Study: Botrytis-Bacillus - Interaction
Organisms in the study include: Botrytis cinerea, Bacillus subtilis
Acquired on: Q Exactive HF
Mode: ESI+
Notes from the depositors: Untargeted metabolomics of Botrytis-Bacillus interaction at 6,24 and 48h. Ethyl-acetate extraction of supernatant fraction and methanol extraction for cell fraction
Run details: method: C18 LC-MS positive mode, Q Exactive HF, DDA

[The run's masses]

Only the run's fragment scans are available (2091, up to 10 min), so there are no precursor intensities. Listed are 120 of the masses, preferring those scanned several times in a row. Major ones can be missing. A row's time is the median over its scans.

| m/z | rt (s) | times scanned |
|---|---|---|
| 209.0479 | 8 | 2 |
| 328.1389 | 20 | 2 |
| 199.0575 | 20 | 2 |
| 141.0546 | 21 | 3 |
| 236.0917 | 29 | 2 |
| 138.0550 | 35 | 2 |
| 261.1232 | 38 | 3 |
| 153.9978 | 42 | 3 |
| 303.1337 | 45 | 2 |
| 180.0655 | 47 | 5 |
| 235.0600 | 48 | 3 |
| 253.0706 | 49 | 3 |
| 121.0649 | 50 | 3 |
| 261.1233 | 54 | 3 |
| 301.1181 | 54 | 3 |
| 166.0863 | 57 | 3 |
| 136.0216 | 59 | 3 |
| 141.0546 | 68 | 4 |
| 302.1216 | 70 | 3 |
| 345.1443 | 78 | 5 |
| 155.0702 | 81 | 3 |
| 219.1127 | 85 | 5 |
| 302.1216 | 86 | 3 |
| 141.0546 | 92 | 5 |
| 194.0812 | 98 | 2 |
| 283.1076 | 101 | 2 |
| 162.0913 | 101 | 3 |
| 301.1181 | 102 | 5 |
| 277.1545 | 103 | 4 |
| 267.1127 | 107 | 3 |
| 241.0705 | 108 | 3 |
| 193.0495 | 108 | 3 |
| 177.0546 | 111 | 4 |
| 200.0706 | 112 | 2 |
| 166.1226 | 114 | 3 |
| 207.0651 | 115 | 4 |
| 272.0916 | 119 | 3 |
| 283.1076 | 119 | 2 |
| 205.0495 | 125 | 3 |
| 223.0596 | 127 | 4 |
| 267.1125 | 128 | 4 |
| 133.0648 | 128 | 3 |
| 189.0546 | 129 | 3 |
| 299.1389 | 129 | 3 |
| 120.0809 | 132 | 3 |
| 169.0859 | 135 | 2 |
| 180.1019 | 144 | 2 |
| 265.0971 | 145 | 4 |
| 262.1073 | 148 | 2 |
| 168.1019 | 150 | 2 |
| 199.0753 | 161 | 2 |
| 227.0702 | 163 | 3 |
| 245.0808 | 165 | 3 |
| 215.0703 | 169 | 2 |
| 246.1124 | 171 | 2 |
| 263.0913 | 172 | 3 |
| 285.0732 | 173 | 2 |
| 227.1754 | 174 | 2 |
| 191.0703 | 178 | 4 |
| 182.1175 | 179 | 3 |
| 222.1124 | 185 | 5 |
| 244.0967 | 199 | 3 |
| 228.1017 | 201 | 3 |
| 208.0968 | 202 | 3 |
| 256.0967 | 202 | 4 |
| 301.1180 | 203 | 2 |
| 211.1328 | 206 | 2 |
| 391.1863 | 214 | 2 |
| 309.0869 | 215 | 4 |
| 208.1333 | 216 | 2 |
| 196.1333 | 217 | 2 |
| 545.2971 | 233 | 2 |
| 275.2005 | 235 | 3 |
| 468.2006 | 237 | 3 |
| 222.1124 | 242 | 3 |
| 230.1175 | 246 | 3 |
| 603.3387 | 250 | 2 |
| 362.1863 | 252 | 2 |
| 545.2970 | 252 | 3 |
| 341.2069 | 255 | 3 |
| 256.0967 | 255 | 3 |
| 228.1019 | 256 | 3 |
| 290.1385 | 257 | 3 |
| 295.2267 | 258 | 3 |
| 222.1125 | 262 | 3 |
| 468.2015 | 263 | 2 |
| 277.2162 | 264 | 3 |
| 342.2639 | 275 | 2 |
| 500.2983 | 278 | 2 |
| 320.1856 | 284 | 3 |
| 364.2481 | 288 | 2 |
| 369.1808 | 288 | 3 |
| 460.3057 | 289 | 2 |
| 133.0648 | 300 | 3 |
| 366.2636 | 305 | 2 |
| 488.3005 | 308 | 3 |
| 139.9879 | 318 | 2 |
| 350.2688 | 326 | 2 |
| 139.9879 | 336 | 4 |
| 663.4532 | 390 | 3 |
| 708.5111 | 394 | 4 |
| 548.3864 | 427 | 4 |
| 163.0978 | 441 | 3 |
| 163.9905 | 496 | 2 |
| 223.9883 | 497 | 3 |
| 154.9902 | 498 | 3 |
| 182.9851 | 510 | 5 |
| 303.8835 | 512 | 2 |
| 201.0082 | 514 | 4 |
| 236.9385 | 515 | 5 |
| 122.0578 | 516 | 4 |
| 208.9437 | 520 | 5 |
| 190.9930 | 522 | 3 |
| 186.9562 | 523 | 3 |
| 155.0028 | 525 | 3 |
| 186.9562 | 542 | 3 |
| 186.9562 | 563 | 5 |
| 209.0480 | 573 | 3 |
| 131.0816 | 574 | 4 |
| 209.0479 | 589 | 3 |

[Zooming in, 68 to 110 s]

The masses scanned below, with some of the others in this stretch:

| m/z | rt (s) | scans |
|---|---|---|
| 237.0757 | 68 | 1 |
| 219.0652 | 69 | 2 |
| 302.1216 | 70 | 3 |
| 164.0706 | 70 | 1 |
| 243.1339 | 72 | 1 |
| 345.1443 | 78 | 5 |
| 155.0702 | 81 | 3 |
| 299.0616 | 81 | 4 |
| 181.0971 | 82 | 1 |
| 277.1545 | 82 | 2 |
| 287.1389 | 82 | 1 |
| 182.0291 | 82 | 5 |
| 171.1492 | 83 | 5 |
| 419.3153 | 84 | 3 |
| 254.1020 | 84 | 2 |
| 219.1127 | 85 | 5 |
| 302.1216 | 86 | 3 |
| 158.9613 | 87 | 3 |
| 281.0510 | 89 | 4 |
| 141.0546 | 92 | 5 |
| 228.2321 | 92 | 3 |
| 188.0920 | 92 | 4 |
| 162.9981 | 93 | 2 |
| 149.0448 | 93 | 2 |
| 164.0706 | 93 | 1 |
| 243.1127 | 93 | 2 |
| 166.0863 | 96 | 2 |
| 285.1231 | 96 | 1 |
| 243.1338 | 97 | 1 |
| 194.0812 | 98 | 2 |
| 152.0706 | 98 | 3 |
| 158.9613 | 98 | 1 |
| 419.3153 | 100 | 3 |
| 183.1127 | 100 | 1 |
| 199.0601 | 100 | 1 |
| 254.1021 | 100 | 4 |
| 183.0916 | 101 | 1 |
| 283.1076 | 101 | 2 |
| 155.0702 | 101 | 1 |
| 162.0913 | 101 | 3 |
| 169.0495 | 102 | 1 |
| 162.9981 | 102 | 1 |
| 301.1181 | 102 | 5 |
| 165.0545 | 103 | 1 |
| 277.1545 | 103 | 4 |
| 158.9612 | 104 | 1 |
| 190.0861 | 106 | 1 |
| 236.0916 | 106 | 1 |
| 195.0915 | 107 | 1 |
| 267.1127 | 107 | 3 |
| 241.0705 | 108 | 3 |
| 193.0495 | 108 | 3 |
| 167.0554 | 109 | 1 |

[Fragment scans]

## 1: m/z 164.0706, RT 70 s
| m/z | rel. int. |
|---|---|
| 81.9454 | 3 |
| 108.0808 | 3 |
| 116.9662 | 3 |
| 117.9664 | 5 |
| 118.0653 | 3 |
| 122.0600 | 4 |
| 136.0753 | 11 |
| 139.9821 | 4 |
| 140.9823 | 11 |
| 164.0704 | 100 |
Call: Ion formula C9H10NO2+; adduct and structure open.

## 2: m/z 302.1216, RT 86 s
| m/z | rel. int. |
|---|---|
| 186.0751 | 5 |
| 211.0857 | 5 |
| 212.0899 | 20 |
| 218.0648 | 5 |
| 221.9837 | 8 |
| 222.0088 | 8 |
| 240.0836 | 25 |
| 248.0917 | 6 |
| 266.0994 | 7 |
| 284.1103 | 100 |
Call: Ion formula C16H17N2O4+; adduct and structure open. The selected precursor is its M+1 isotope peak.

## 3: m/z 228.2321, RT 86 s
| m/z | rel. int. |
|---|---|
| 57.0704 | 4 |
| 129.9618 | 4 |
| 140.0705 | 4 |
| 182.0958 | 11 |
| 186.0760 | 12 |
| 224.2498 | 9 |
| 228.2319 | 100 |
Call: Tentative composition C14H30NO+. A better scan would help confirm this.

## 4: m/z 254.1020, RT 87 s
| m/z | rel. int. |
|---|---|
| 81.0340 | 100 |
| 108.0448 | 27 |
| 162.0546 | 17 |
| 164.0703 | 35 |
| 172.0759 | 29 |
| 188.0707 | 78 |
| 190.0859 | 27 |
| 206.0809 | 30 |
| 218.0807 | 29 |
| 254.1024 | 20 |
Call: C12H16NO5+; most likely C12H15NO5 as [M+H]+. No structure assigned. Confidence 0.71.
Peaks: 81.0340 = C5H5O+ | 108.0448 = C6H6NO+ | 162.0546 = C9H8NO2+ | 164.0703 = C9H10NO2+ | 172.0759 = C11H10NO+ | 188.0707 = C11H10NO2+ | 190.0859 = C11H12NO2+ | 206.0809 = C11H12NO3+ | 218.0807 = C12H12NO3+ | 254.1024 = C12H16NO5+ (precursor)
Candidates for C12H15NO5 [M+H]+, with the chance of each: O=Cc1ccc2n1CC1(CC(O)C(CO)O1)OC2: 0.27 | O=Cc1ccc2n1CC1(CC(O)C(O)CO1)OC2: 0.15 | O=Cc1ccc2n1CC1(CC2)OC(O)C(CO)O1: 0.05 | something else: 0.53

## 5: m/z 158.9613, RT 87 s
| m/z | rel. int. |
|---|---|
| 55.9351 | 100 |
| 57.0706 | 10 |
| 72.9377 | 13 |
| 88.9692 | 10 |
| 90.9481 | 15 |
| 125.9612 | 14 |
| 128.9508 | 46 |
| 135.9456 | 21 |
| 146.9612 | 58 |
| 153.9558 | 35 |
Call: Reads as inorganic or metal-containing ion. Confidence 0.80.

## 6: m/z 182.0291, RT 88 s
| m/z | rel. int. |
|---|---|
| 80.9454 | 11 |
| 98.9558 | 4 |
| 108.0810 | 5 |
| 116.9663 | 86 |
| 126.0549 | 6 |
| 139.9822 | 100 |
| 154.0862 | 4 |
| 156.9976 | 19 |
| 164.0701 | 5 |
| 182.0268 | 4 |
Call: Reads as inorganic or metal-containing ion. Confidence 0.80.

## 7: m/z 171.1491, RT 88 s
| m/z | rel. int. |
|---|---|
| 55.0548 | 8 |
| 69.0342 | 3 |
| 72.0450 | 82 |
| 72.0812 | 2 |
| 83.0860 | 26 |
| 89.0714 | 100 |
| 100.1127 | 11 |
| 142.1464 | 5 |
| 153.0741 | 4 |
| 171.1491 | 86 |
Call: C9H19N2O+; most likely C9H18N2O as [M+H]+. No structure assigned. Confidence 0.89.
Peaks: 55.0548 = C4H7+ | 72.0450 = C3H6NO+ | 83.0860 = C6H11+ | 89.0714 = C3H9N2O+ | 100.1127 = C6H14N+ | 171.1491 = C9H19N2O+ (precursor)
Candidates for C9H18N2O [M+H]+, with the chance of each: 3-Cyclohexyl-1,1-dimethylurea, CN(C)C(=O)NC1CCCCC1: 0.28 | something else: 0.72

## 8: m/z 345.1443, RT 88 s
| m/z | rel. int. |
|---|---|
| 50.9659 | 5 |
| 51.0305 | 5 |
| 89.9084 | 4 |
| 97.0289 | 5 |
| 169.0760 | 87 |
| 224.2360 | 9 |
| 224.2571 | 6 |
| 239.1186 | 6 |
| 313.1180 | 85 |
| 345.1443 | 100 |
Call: C18H21N2O5+; most likely C18H20N2O5 as [M+H]+. No structure assigned. Confidence 0.86.
Peaks: 97.0289 = C5H5O2+ | 169.0760 = C11H9N2+ | 239.1186 = C15H15N2O+ | 313.1180 = C17H17N2O4+ | 345.1443 = C18H21N2O5+ (precursor)

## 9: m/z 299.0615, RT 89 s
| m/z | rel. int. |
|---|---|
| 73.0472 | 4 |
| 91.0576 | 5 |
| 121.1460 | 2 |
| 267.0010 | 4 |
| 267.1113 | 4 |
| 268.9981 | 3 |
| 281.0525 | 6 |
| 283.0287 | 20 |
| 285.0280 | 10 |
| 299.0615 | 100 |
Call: Reads as metal adduct ion. Confidence 0.52.

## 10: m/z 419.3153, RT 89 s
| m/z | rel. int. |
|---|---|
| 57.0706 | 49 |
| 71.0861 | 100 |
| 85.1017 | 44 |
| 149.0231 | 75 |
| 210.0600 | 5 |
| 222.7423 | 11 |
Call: C26H43O4+; most likely C26H42O4 as [M+H]+. No structure assigned. Confidence 0.97. Class: Benzene and substituted derivatives.
Peaks: 57.0706 = C4H9+ | 71.0861 = C5H11+ | 85.1017 = C6H13+ | 149.0231 = C8H5O3+

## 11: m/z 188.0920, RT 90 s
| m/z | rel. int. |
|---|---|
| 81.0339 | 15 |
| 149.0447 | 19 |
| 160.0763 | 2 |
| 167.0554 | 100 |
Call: Reads as siloxane background ion. Confidence 0.95.

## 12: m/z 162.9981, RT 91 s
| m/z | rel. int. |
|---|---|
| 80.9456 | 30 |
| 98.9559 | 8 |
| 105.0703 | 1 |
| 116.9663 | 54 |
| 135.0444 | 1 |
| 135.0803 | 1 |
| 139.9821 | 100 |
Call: Reads as inorganic or metal-containing ion. Confidence 0.80.

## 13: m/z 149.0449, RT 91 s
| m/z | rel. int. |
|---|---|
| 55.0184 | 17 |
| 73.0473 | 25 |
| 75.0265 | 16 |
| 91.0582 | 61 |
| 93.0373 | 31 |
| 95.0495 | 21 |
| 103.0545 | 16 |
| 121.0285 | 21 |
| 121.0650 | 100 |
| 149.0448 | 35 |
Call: Small ions: 95.0495 C6H7O+. No confident formula. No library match.

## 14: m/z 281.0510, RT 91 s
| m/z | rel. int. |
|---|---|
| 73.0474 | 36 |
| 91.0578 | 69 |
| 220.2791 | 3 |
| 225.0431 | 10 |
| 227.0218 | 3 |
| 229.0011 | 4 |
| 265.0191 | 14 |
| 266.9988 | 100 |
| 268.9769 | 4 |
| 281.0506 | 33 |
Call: Reads as siloxane background ion. Confidence 0.95.

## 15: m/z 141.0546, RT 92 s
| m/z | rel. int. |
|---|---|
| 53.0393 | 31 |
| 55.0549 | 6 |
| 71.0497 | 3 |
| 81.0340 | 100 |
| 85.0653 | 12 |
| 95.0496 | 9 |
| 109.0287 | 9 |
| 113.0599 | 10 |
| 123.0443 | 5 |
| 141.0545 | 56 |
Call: C7H9O3+; most likely C7H8O3 as [M+H]+. No structure assigned. Confidence 0.73.
Peaks: 53.0393 = C4H5+ | 55.0549 = C4H7+ | 81.0340 = C5H5O+ | 85.0653 = C5H9O+ | 95.0496 = C6H7O+ | 109.0287 = C6H5O2+ | 113.0599 = C6H9O2+ | 123.0443 = C7H7O2+ | 141.0545 = C7H9O3+ (precursor)
Candidates for C7H8O3 [M+H]+, with the chance of each: COCc1ccc(C=O)o1: 0.15 | 4-methoxycyclohex-4-ene-1,2-dione, COC1=CCC(=O)C(=O)C1: 0.04 | 4-methoxycyclohex-4-ene-1,3-dione, COC1=CCC(=O)CC1=O: 0.03 | something else: 0.78

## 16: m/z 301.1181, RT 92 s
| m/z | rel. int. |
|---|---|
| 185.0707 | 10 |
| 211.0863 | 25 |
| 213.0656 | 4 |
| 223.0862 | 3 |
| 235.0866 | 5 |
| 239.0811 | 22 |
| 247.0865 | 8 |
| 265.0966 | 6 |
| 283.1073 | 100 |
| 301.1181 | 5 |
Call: Tentatively 3,4,5-trihydroxy-1-(9H-pyrido[3,4-b]indol-1-yl)pentan-1-one, O=C(CC(O)C(O)CO)c1nccc2c1[nH]c1ccccc12 (C16H16N2O4, [M+H]+). Confidence 0.64. Class: Harmala alkaloids.
Peaks: 185.0707 = C11H9N2O+ | 211.0863 = C13H11N2O+ | 213.0656 = C12H9N2O2+ | 235.0866 = C15H11N2O+ | 239.0811 = C14H11N2O2+ | 247.0865 = C16H11N2O+ | 283.1073 = C16H15N2O3+ | 301.1181 = C16H17N2O4+ (precursor)
Candidates for C16H16N2O4 [M+H]+, with the chance of each: 3,4,5-trihydroxy-1-(9H-pyrido[3,4-b]indol-1-yl)pentan-1-one, O=C(CC(O)C(O)CO)c1nccc2c1[nH]c1ccccc12: 0.64 | 3,4,5-trihydroxy-2-(9H-pyrido[3,4-b]indol-1-yl)pentanal, O=CC(c1nccc2c1[nH]c1ccccc12)C(O)C(O)CO: 0.03 | something else: 0.33

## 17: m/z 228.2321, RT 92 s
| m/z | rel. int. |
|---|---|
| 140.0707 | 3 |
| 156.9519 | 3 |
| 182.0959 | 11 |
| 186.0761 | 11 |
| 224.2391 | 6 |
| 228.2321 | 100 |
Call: Ion formula C14H30NO+; adduct and structure open. A better scan would help confirm this.

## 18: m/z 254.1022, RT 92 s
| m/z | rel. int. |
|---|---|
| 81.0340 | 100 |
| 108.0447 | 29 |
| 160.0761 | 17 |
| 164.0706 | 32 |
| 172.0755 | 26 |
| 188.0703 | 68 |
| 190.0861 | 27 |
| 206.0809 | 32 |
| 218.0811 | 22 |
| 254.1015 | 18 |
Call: C12H16NO5+; most likely C12H15NO5 as [M+H]+. No structure assigned. Confidence 0.71.
Peaks: 81.0340 = C5H5O+ | 108.0447 = C6H6NO+ | 160.0761 = C10H10NO+ | 164.0706 = C9H10NO2+ | 172.0755 = C11H10NO+ | 188.0703 = C11H10NO2+ | 190.0861 = C11H12NO2+ | 206.0809 = C11H12NO3+ | 218.0811 = C12H12NO3+ | 254.1015 = C12H16NO5+ (precursor)
Candidates for C12H15NO5 [M+H]+, with the chance of each: O=Cc1ccc2n1CC1(CC(O)C(CO)O1)OC2: 0.27 | O=Cc1ccc2n1CC1(CC(O)C(O)CO1)OC2: 0.15 | O=Cc1ccc2n1CC1(CC2)OC(O)C(CO)O1: 0.05 | something else: 0.53

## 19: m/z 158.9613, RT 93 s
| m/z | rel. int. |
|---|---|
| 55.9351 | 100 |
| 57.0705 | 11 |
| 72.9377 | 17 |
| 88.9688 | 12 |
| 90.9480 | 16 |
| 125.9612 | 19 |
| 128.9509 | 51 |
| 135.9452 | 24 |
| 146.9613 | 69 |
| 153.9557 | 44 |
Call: Reads as salt cluster ion. Confidence 0.80.

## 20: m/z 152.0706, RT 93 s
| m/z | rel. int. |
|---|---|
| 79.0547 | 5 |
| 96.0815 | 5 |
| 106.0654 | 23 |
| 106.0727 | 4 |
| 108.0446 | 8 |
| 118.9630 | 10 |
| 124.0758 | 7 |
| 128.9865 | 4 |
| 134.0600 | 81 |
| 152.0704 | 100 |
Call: C8H10NO2+; most likely C8H9NO2 as [M+H]+. No structure assigned. Confidence 0.77.
Peaks: 79.0547 = C6H7+ | 96.0815 = C6H10N+ | 106.0654 = C7H8N+ | 108.0446 = C6H6NO+ | 124.0758 = C7H10NO+ | 134.0600 = C8H8NO+ | 152.0704 = C8H10NO2+ (precursor)

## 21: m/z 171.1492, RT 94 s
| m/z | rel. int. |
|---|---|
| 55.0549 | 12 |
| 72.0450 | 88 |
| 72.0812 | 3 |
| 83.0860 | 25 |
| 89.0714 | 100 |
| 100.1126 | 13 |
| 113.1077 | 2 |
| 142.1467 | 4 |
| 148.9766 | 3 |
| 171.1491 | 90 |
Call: C9H19N2O+; most likely C9H18N2O as [M+H]+. No structure assigned. Confidence 0.89.
Peaks: 55.0549 = C4H7+ | 72.0450 = C3H6NO+ | 83.0860 = C6H11+ | 89.0714 = C3H9N2O+ | 100.1126 = C6H14N+ | 171.1491 = C9H19N2O+ (precursor)
Candidates for C9H18N2O [M+H]+, with the chance of each: 3-Cyclohexyl-1,1-dimethylurea, CN(C)C(=O)NC1CCCCC1: 0.28 | something else: 0.72

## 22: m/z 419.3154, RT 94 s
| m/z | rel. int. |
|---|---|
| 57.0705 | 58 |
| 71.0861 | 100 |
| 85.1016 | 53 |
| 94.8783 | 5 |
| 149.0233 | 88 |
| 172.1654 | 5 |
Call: C26H43O4+; most likely C26H42O4 as [M+H]+. No structure assigned. Confidence 0.98.
Peaks: 57.0705 = C4H9+ | 71.0861 = C5H11+ | 85.1016 = C6H13+ | 149.0233 = C8H5O3+

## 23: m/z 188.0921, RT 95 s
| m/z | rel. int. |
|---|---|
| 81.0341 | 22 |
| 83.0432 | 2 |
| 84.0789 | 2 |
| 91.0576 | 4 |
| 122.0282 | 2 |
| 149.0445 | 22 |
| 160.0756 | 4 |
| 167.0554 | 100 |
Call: Reads as siloxane background ion. Confidence 0.95.

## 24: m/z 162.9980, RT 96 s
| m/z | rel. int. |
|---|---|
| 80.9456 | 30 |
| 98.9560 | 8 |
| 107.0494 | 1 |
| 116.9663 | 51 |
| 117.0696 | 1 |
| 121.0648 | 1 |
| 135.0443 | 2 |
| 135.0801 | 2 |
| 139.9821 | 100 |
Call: Reads as inorganic or metal-containing ion. Confidence 0.80.

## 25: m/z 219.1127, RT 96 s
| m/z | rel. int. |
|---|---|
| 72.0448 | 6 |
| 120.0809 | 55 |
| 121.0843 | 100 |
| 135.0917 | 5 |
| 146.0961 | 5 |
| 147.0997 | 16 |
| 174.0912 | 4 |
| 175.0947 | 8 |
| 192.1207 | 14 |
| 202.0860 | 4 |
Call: Tentative composition C12H15N2O2+. Much of the strong signal is not assigned to this ion.

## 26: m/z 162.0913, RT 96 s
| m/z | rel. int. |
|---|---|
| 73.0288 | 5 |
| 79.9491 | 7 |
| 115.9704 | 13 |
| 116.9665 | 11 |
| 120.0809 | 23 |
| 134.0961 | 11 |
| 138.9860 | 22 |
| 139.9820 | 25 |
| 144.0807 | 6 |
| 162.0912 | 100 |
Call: Tentative composition C10H12NO+.

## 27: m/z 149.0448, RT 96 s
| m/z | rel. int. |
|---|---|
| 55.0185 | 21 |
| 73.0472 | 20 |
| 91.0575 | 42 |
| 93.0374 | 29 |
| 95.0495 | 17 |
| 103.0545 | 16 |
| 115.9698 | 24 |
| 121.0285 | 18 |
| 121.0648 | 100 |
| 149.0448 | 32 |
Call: Small ions: 95.0495 C6H7O+. No confident formula. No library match.

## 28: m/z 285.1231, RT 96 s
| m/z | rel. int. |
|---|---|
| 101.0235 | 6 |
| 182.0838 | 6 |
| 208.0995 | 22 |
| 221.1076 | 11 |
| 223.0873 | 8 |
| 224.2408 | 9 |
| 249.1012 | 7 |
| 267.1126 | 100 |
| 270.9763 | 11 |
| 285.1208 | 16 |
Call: [M+H]+ of C16H16N2O3; a weak lead is Fusarindole D, O=C(CCC(O)CO)c1nccc2c1[nH]c1ccccc12 or something close to it. Confidence 0.51. Class: Harmala alkaloids.
Peaks: 101.0235 = C4H5O3+ | 208.0995 = C14H12N2+• | 221.1076 = C15H13N2+ | 223.0873 = C14H11N2O+ | 267.1126 = C16H15N2O2+ | 285.1208 = C16H17N2O3+ (precursor)
Candidates for C16H16N2O3 [M+H]+, with the chance of each: Fusarindole D, O=C(CCC(O)CO)c1nccc2c1[nH]c1ccccc12: 0.31 | Fusarindole E, O=C(c1nccc2c1[nH]c1ccccc12)C(O)CCCO: 0.08 | CC(O)C(O)CC(=O)c1nccc2c1[nH]c1ccccc12 (in silico): 0.03 | something else: 0.58

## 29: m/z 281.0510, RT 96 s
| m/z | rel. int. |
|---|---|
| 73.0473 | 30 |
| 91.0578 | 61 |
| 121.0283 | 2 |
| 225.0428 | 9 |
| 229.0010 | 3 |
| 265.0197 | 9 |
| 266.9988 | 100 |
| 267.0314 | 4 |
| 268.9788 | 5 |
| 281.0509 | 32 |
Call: Reads as siloxane background ion. Confidence 0.95.

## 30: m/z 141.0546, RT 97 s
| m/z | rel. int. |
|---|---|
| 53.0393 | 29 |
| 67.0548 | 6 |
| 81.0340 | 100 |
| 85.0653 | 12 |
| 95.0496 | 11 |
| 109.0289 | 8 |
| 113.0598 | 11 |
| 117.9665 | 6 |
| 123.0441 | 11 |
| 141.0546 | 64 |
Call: C7H9O3+; most likely C7H8O3 as [M+H]+. No structure assigned. Confidence 0.73.
Peaks: 53.0393 = C4H5+ | 67.0548 = C5H7+ | 81.0340 = C5H5O+ | 85.0653 = C5H9O+ | 95.0496 = C6H7O+ | 109.0289 = C6H5O2+ | 113.0598 = C6H9O2+ | 123.0441 = C7H7O2+ | 141.0546 = C7H9O3+ (precursor)
Candidates for C7H8O3 [M+H]+, with the chance of each: COCc1ccc(C=O)o1: 0.15 | 4-methoxycyclohex-4-ene-1,2-dione, COC1=CCC(=O)C(=O)C1: 0.04 | 4-methoxycyclohex-4-ene-1,3-dione, COC1=CCC(=O)CC1=O: 0.03 | something else: 0.78

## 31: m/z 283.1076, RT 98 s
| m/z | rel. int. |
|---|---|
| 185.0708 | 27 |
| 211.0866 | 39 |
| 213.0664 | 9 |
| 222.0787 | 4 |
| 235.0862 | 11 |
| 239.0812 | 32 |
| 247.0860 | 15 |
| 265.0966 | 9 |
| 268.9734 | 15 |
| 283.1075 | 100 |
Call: Elutes with scan 16, and together they fit one molecule, C16H16N2O4, as [M+H]+ there and [M+H-H2O]+ here. So this ion is probably C16H15N2O3+.
Peaks: 185.0708 = C11H9N2O+ | 211.0866 = C13H11N2O+ | 213.0664 = C12H9N2O2+ | 222.0787 = C14H10N2O+• | 235.0862 = C15H11N2O+ | 239.0812 = C14H11N2O2+ | 265.0966 = C16H13N2O2+ | 283.1075 = C16H15N2O3+ (precursor)

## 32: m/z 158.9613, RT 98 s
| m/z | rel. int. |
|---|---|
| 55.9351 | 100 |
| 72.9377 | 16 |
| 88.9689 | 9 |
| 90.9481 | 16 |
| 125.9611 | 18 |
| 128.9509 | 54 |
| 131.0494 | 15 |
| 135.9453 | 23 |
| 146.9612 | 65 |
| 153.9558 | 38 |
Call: Reads as salt cluster ion. Confidence 0.80.

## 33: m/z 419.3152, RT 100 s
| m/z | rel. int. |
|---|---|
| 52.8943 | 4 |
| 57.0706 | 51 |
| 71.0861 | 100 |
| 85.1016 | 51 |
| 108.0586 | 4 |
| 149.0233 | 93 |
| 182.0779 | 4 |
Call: C26H43O4+; most likely C26H42O4 as [M+H]+. No structure assigned. Confidence 0.98. Class: Benzene and substituted derivatives.
Peaks: 57.0706 = C4H9+ | 71.0861 = C5H11+ | 85.1016 = C6H13+ | 149.0233 = C8H5O3+

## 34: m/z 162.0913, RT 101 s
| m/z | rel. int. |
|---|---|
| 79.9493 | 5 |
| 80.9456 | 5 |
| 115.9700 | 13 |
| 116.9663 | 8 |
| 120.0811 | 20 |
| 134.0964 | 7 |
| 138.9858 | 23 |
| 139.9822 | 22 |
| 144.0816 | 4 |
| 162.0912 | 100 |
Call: Tentative composition C10H12NO+.

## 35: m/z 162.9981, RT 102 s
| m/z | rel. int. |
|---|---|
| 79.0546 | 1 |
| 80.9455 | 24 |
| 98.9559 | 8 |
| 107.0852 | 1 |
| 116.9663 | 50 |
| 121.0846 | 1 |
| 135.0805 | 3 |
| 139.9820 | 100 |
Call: Reads as inorganic or metal-containing ion. Confidence 0.80.

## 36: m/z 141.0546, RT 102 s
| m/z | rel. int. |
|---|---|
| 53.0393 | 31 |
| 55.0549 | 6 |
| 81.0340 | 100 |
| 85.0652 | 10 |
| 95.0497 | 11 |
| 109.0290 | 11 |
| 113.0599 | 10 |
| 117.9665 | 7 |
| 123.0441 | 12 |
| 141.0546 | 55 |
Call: C7H9O3+; most likely C7H8O3 as [M+H]+. No structure assigned. Confidence 0.73.
Peaks: 53.0393 = C4H5+ | 55.0549 = C4H7+ | 81.0340 = C5H5O+ | 85.0652 = C5H9O+ | 95.0497 = C6H7O+ | 109.0290 = C6H5O2+ | 113.0599 = C6H9O2+ | 123.0441 = C7H7O2+ | 141.0546 = C7H9O3+ (precursor)
Candidates for C7H8O3 [M+H]+, with the chance of each: COCc1ccc(C=O)o1: 0.15 | 4-methoxycyclohex-4-ene-1,2-dione, COC1=CCC(=O)C(=O)C1: 0.04 | 4-methoxycyclohex-4-ene-1,3-dione, COC1=CCC(=O)CC1=O: 0.03 | something else: 0.78

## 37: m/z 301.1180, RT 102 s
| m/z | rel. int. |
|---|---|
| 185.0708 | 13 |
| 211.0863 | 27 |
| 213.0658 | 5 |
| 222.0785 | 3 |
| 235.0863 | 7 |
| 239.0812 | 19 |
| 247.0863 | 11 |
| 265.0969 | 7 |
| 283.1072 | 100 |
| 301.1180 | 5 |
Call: Tentatively 3,4,5-trihydroxy-1-(9H-pyrido[3,4-b]indol-1-yl)pentan-1-one, O=C(CC(O)C(O)CO)c1nccc2c1[nH]c1ccccc12 (C16H16N2O4, [M+H]+). Confidence 0.64. Class: Harmala alkaloids.
Peaks: 185.0708 = C11H9N2O+ | 211.0863 = C13H11N2O+ | 213.0658 = C12H9N2O2+ | 235.0863 = C15H11N2O+ | 239.0812 = C14H11N2O2+ | 247.0863 = C16H11N2O+ | 265.0969 = C16H13N2O2+ | 283.1072 = C16H15N2O3+ | 301.1180 = C16H17N2O4+ (precursor)
Candidates for C16H16N2O4 [M+H]+, with the chance of each: 3,4,5-trihydroxy-1-(9H-pyrido[3,4-b]indol-1-yl)pentan-1-one, O=C(CC(O)C(O)CO)c1nccc2c1[nH]c1ccccc12: 0.64 | 3,4,5-trihydroxy-2-(9H-pyrido[3,4-b]indol-1-yl)pentanal, O=CC(c1nccc2c1[nH]c1ccccc12)C(O)C(O)CO: 0.03 | something else: 0.33

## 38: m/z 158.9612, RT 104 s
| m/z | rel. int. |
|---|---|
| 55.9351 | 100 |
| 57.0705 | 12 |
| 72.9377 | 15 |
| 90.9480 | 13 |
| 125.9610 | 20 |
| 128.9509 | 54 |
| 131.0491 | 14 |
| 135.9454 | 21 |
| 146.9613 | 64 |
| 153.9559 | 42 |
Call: Reads as inorganic or metal-containing ion. Confidence 0.80.

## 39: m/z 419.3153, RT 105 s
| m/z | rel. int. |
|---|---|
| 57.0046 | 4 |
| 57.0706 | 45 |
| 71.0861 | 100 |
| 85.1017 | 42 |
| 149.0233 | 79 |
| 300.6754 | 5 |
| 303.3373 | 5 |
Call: C26H43O4+; most likely C26H42O4 as [M+H]+. No structure assigned. Confidence 0.98.
Peaks: 57.0706 = C4H9+ | 71.0861 = C5H11+ | 85.1017 = C6H13+ | 149.0233 = C8H5O3+

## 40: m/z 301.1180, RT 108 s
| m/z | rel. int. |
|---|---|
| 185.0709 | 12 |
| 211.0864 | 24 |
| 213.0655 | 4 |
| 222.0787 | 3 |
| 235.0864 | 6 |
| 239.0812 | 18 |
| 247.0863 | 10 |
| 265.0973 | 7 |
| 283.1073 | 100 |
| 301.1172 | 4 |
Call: Tentatively 3,4,5-trihydroxy-1-(9H-pyrido[3,4-b]indol-1-yl)pentan-1-one, O=C(CC(O)C(O)CO)c1nccc2c1[nH]c1ccccc12 (C16H16N2O4, [M+H]+). Confidence 0.64. Class: Harmala alkaloids.
Peaks: 185.0709 = C11H9N2O+ | 211.0864 = C13H11N2O+ | 213.0655 = C12H9N2O2+ | 235.0864 = C15H11N2O+ | 239.0812 = C14H11N2O2+ | 247.0863 = C16H11N2O+ | 265.0973 = C16H13N2O2+ | 283.1073 = C16H15N2O3+ | 301.1172 = C16H17N2O4+ (precursor)
Candidates for C16H16N2O4 [M+H]+, with the chance of each: 3,4,5-trihydroxy-1-(9H-pyrido[3,4-b]indol-1-yl)pentan-1-one, O=C(CC(O)C(O)CO)c1nccc2c1[nH]c1ccccc12: 0.64 | 3,4,5-trihydroxy-2-(9H-pyrido[3,4-b]indol-1-yl)pentanal, O=CC(c1nccc2c1[nH]c1ccccc12)C(O)C(O)CO: 0.03 | something else: 0.33

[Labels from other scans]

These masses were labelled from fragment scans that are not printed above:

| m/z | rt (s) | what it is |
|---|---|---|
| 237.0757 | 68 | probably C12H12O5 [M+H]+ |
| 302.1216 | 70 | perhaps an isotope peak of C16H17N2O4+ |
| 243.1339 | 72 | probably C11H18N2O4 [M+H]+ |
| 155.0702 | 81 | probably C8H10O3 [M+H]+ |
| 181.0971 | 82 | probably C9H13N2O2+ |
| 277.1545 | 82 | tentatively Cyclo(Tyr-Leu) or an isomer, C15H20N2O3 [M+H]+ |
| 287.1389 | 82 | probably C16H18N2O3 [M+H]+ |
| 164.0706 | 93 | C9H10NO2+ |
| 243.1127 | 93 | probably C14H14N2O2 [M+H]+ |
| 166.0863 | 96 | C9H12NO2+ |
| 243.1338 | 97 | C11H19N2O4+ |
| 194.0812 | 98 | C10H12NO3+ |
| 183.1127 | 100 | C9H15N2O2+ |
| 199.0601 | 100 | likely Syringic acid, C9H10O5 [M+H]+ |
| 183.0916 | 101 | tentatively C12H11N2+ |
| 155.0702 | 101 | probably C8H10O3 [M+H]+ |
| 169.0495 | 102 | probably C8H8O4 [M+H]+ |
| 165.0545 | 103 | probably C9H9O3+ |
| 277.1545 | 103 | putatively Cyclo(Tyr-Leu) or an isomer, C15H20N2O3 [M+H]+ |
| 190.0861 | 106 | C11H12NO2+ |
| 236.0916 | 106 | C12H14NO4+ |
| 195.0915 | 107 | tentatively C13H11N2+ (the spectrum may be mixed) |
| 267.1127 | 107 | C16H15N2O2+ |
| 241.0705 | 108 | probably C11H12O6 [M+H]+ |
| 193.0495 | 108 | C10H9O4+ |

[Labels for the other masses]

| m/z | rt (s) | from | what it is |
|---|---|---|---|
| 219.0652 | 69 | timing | probably [M+H-H2O]+ of the molecule that gives 237.0757 (C12H12O5) |
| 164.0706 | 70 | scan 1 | probably C9H10NO2+ |
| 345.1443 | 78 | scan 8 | probably C18H20N2O5 [M+H]+ |
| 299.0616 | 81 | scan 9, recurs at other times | probably a metal adduct ion (perhaps background, or a peak's tail) |
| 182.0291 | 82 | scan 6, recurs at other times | probably an inorganic or metal-containing ion (perhaps background, or a peak's tail) |
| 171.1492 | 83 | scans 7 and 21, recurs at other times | probably C9H18N2O [M+H]+ (perhaps background, or a peak's tail) |
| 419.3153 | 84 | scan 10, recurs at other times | probably C26H42O4 [M+H]+ (perhaps background, or a peak's tail) |
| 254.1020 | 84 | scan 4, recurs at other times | probably C12H15NO5 [M+H]+ (perhaps background, or a peak's tail) |
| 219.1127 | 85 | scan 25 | tentatively C12H15N2O2+ (the spectrum may be mixed) |
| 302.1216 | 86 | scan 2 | perhaps an isotope peak of C16H17N2O4+ |
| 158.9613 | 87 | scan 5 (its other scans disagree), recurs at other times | probably an inorganic or metal-containing ion (perhaps background, or a peak's tail) |
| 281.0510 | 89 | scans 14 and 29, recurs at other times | probably a siloxane background ion (perhaps background, or a peak's tail) |
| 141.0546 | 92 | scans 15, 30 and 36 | probably C7H8O3 [M+H]+ |
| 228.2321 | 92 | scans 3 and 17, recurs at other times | tentatively C14H30NO+ (perhaps background, or a peak's tail) |
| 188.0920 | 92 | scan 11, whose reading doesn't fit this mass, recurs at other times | unknown (perhaps background, or a peak's tail) |
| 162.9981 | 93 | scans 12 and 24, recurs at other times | probably an inorganic or metal-containing ion (perhaps background, or a peak's tail) |
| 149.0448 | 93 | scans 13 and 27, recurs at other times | unknown (perhaps background, or a peak's tail) |
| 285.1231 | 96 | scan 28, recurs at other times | tentatively Fusarindole D or an isomer, C16H16N2O3 [M+H]+ (perhaps background, or a peak's tail) |
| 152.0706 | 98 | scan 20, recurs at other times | probably C8H9NO2 [M+H]+ (perhaps background, or a peak's tail) |
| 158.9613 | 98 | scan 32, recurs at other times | probably a salt cluster ion (perhaps background, or a peak's tail) |
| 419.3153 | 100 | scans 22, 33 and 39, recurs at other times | probably C26H42O4 [M+H]+ (perhaps background, or a peak's tail) |
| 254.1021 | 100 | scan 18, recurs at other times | probably C12H15NO5 [M+H]+ (perhaps background, or a peak's tail) |
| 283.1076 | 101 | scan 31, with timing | probably [M+H-H2O]+ of the molecule that gives 301.1181 (C16H16N2O4) |
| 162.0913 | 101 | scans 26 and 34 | tentatively C10H12NO+ |
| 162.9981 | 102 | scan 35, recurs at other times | probably an inorganic or metal-containing ion (perhaps background, or a peak's tail) |
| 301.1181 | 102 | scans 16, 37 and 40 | tentatively 3,4,5-trihydroxy-1-(9H-pyrido[3,4-b]indol-1-yl)pentan-1-one, C16H16N2O4 [M+H]+ |
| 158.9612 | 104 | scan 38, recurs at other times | probably an inorganic or metal-containing ion (perhaps background, or a peak's tail) |
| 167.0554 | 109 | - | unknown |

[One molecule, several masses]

- At 68 s, 2 masses probably come from one molecule, C12H12O5: 237.0757 [M+H]+ and 219.0652 [M+H-H2O]+.
- At 102 s, 2 masses probably come from one molecule, tentatively 3,4,5-trihydroxy-1-(9H-pyrido[3,4-b]indol-1-yl)pentan-1-one (C16H16N2O4): 301.1181 [M+H]+ and 283.1076 [M+H-H2O]+.